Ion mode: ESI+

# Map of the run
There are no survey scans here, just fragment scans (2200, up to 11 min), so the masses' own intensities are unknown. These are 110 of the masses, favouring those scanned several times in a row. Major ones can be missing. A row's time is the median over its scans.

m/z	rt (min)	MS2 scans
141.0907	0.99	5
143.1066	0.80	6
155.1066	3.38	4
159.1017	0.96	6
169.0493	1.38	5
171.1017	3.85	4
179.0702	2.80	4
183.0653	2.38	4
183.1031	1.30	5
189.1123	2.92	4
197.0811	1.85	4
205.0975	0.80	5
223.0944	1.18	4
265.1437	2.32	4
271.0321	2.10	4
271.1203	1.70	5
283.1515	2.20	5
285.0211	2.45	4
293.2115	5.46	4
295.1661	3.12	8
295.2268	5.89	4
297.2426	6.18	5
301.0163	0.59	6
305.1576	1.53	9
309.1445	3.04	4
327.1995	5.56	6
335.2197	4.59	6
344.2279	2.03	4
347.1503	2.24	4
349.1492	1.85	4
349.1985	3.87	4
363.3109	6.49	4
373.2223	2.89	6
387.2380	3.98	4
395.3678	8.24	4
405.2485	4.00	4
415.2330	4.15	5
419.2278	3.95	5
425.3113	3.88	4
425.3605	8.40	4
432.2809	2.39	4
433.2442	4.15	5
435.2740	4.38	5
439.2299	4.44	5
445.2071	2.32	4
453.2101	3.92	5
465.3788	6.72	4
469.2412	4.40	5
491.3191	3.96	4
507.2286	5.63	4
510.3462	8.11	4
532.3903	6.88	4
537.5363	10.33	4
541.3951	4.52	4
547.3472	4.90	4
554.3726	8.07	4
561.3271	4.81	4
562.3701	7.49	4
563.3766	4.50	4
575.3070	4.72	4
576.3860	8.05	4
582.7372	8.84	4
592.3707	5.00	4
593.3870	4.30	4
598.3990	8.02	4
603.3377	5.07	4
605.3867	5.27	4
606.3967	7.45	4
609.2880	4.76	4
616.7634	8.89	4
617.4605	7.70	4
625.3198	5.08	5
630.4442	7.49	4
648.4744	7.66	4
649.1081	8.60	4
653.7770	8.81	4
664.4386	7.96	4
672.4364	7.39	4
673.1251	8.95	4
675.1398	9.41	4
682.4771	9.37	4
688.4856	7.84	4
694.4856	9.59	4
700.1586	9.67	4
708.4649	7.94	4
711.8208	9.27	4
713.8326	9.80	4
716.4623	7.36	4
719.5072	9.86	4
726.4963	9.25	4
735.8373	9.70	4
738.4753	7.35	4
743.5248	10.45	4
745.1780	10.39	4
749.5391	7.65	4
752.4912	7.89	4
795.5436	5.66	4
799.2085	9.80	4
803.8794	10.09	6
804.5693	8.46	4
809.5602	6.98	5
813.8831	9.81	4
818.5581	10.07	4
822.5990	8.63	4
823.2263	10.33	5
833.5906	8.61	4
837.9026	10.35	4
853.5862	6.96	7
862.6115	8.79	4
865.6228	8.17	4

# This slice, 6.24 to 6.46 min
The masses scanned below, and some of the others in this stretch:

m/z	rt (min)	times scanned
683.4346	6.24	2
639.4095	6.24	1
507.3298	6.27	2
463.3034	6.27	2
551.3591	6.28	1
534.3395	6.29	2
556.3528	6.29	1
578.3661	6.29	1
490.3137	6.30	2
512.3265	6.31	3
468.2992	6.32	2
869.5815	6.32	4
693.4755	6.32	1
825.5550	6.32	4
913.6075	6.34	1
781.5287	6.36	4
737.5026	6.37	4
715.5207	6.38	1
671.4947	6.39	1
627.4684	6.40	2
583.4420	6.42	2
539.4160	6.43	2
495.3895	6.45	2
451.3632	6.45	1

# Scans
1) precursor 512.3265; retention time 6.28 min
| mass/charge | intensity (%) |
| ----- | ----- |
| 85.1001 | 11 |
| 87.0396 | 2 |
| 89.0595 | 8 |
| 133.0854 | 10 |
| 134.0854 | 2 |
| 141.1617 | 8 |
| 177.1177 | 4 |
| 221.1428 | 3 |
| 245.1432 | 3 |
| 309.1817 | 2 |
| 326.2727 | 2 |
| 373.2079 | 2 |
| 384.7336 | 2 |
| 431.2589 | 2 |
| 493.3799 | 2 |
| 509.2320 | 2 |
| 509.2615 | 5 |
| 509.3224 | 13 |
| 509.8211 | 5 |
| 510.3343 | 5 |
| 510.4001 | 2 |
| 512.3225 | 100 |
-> Ion formula probably C29H48NNaO3P+.

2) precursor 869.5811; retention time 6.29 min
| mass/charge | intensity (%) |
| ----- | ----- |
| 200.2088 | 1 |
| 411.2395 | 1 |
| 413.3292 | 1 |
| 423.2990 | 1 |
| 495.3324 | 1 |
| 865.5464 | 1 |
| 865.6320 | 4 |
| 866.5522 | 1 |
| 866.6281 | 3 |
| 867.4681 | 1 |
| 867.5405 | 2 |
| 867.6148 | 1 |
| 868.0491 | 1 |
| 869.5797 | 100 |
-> Ion formula probably C42H86NaO16+. Another ion of the same compound would help confirm this.

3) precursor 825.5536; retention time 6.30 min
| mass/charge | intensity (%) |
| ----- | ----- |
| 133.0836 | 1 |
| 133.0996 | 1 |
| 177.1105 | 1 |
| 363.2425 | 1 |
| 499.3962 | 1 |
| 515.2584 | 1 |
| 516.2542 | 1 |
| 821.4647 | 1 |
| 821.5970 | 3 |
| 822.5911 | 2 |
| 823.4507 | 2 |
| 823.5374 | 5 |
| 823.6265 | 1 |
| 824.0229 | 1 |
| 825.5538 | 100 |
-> Ion formula probably C40H82NaO15+. Another ion of the same compound would help confirm this.

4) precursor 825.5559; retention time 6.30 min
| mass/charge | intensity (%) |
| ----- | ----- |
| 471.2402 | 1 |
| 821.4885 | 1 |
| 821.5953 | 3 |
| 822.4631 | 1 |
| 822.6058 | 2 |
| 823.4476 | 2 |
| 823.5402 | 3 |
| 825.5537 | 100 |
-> Ion formula probably C40H82NaO15+. Another ion of the same compound would help confirm this.

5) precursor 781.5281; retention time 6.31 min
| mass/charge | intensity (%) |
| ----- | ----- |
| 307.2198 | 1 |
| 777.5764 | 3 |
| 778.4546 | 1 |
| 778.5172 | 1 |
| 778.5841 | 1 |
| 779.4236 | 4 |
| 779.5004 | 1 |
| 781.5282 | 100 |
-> Ion formula probably C38H78NaO14+. Another ion of the same compound would help confirm this.

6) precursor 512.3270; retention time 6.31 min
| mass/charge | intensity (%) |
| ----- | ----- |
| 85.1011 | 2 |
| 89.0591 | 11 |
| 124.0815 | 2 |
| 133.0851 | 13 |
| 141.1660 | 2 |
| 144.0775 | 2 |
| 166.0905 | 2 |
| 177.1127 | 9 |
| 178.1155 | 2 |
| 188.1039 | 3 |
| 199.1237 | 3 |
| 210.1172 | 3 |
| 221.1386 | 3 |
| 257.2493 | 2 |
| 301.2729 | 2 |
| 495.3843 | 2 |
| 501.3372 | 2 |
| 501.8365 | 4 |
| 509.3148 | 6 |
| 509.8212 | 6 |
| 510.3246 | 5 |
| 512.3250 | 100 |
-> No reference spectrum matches. No confident formula. Low-mass fragments fit 89.0591 C4H9O2+, 85.1011 C6H13+. Commonly read as 89.0591 (polyethylene glycol unit), though other structures fit.

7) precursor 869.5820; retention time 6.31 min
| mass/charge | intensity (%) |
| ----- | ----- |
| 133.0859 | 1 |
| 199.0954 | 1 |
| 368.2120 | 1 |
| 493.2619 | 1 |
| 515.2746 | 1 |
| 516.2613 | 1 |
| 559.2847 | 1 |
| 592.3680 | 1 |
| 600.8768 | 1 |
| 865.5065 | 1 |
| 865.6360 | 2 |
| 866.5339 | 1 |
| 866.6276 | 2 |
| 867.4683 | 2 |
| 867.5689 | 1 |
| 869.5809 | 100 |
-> Ion formula probably C42H86NaO16+. Another ion of the same compound would help confirm this.

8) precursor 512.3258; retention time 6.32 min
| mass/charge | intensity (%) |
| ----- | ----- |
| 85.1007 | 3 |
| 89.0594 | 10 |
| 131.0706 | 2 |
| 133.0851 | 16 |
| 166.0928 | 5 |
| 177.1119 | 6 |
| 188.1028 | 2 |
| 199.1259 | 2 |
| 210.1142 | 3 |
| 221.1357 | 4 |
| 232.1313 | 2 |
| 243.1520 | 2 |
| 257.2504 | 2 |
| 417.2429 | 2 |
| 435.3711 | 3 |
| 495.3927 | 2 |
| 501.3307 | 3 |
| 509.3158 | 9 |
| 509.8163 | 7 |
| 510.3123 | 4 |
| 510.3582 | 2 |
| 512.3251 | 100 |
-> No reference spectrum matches. No confident formula. Low-mass fragments fit 131.0706 C6H11O3+, 89.0594 C4H9O2+, 85.1007 C6H13+. Commonly read as 89.0594 (polyethylene glycol unit), though other structures fit.

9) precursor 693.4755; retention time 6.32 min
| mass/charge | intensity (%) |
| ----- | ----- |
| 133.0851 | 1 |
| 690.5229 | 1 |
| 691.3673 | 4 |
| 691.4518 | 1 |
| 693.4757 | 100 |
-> Ion formula probably C34H70NaO12+. Another ion of the same compound would help confirm this.

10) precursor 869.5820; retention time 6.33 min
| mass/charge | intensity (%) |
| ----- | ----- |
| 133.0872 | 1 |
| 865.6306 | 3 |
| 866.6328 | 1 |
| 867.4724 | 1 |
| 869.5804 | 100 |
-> Ion formula probably C42H86NaO16+. Another ion of the same compound would help confirm this.

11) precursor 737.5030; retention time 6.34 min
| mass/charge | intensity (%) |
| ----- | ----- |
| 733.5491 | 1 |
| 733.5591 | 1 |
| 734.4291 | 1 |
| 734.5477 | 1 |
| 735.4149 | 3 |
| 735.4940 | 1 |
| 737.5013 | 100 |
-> Ion formula probably C36H74NaO13+. A better scan would help confirm this.

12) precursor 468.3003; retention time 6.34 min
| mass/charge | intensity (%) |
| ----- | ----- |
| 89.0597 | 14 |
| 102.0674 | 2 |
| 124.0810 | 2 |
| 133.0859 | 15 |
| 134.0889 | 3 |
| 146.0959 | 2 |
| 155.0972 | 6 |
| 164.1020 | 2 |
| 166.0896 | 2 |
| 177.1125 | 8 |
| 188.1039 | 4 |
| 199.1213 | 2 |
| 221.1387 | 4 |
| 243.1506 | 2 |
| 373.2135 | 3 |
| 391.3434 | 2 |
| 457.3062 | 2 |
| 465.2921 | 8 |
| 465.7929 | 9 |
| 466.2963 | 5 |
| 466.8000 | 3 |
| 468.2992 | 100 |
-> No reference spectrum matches. No confident formula. Low-mass fragments fit 146.0959 C10H12N+, 133.0859 C6H13O3+, 89.0597 C4H9O2+. Commonly read as 133.0859 (polyethylene glycol unit), 89.0597 (polyethylene glycol unit), though other structures fit.

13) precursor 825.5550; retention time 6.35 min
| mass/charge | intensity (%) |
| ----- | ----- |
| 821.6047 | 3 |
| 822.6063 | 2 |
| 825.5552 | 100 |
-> Ion formula probably C40H82NaO15+. Another ion of the same compound would help confirm this.

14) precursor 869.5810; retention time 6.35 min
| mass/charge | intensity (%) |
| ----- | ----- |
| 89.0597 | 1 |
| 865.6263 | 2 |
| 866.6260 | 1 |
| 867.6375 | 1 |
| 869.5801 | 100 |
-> Ion formula probably C42H86NaO16+. Another ion of the same compound would help confirm this.

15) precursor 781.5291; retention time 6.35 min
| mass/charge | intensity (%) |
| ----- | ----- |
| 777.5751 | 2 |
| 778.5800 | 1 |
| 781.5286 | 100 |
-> Ion formula probably C38H78NaO14+. Another ion of the same compound would help confirm this.

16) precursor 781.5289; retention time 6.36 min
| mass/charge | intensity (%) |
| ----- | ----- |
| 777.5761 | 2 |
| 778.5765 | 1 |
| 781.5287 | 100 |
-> Ion formula probably C38H78NaO14+. Another ion of the same compound would help confirm this.

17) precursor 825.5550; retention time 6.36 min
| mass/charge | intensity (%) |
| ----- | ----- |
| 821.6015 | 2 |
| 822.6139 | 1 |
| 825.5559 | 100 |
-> Ion formula probably C40H82NaO15+. Another ion of the same compound would help confirm this.

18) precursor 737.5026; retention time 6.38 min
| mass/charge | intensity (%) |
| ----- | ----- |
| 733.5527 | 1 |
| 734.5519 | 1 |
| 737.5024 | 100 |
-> Ion formula probably C36H74NaO13+. A better scan would help confirm this.

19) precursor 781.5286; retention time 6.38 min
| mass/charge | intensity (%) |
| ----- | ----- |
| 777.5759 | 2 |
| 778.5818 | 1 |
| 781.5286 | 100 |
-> Ion formula probably C38H78NaO14+. Another ion of the same compound would help confirm this.

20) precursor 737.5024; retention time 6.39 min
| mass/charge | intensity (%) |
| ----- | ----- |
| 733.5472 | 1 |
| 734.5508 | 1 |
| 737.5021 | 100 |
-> Ion formula probably C36H74NaO13+. A better scan would help confirm this.

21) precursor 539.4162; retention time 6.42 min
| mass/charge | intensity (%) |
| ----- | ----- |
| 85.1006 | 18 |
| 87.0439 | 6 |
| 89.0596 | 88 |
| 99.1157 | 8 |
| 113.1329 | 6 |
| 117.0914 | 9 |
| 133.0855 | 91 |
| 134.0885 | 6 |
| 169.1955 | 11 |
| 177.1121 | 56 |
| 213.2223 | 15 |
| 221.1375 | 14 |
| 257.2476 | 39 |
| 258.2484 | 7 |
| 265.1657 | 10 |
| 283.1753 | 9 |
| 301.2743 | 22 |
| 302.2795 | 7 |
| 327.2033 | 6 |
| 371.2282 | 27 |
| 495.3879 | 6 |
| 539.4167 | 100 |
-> [M+H]+ of C28H58O9; a weak lead is Octaethylene glycol monododecyl ether, CCCCCCCCCCCCOCCOCCOCCOCCOCCOCCOCCOCCO or something close to it. Confidence 0.51.

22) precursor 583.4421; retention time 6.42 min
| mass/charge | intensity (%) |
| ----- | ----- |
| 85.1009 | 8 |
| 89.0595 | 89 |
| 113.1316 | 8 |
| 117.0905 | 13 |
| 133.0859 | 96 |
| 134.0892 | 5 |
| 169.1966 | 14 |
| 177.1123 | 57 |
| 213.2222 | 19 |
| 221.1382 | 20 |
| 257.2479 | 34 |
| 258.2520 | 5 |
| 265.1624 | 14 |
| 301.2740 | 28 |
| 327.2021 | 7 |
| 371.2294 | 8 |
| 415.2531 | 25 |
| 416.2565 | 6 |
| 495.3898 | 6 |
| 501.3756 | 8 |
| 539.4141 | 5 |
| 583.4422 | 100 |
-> [M+H]+ of C30H62O10; a weak lead is Polidocanol, CCCCCCCCCCCCOCCOCCOCCOCCOCCOCCOCCOCCOCCO or something close to it. Confidence 0.58. Class: Organooxygen compounds.

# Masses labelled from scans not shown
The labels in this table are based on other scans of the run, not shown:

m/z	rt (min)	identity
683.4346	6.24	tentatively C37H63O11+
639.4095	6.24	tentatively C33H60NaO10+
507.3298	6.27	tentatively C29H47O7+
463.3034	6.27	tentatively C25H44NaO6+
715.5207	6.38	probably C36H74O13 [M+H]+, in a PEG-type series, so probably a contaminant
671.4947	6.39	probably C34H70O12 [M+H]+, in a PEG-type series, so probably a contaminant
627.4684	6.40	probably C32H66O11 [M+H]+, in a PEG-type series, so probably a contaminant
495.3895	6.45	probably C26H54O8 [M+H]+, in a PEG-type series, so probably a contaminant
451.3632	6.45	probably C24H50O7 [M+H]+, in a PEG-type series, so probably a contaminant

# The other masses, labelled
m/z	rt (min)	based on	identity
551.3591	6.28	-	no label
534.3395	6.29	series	probably an ethoxylated polymer, one of a series 44.026 Da apart in neutral mass
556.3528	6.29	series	probably an ethoxylated polymer, one of a series 44.026 Da apart in neutral mass
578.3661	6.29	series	probably an ethoxylated polymer, one of a series 44.026 Da apart in neutral mass
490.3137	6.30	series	probably an ethoxylated polymer, one of a series 44.026 Da apart in neutral mass
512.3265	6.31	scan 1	tentatively C29H48NNaO3P+, in a PEG-type series, so probably a contaminant
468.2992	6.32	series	probably an ethoxylated polymer, one of a series 44.026 Da apart in neutral mass
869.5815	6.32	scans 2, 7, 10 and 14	tentatively C42H86NaO16+, in a PEG-type series, so probably a contaminant
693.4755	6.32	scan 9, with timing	probably [M+Na]+ of the molecule that gives 671.4947 (C34H70O12), in a PEG-type series, so probably a contaminant
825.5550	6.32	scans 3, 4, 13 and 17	tentatively C40H82NaO15+, in a PEG-type series, so probably a contaminant
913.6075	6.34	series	probably an ethoxylated polymer, one of a series 44.026 Da apart in neutral mass
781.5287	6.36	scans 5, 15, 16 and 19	tentatively C38H78NaO14+, in a PEG-type series, so probably a contaminant
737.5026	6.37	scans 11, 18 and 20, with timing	probably [M+Na]+ of the molecule that gives 715.5207 (C36H74O13), in a PEG-type series, so probably a contaminant
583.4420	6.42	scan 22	tentatively Polidocanol or an isomer, C30H62O10 [M+H]+, usually a lab contaminant
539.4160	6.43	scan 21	tentatively Octaethylene glycol monododecyl ether or an isomer, C28H58O9 [M+H]+, usually a lab contaminant

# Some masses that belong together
- At 6.38 min, 2 masses probably come from one molecule, C36H74O13, in a PEG-type series, so probably a contaminant: 715.5207 [M+H]+ and 737.5026 [M+Na]+.
- At 6.39 min, 2 masses probably come from one molecule, C34H70O12, in a PEG-type series, so probably a contaminant: 671.4947 [M+H]+ and 693.4755 [M+Na]+.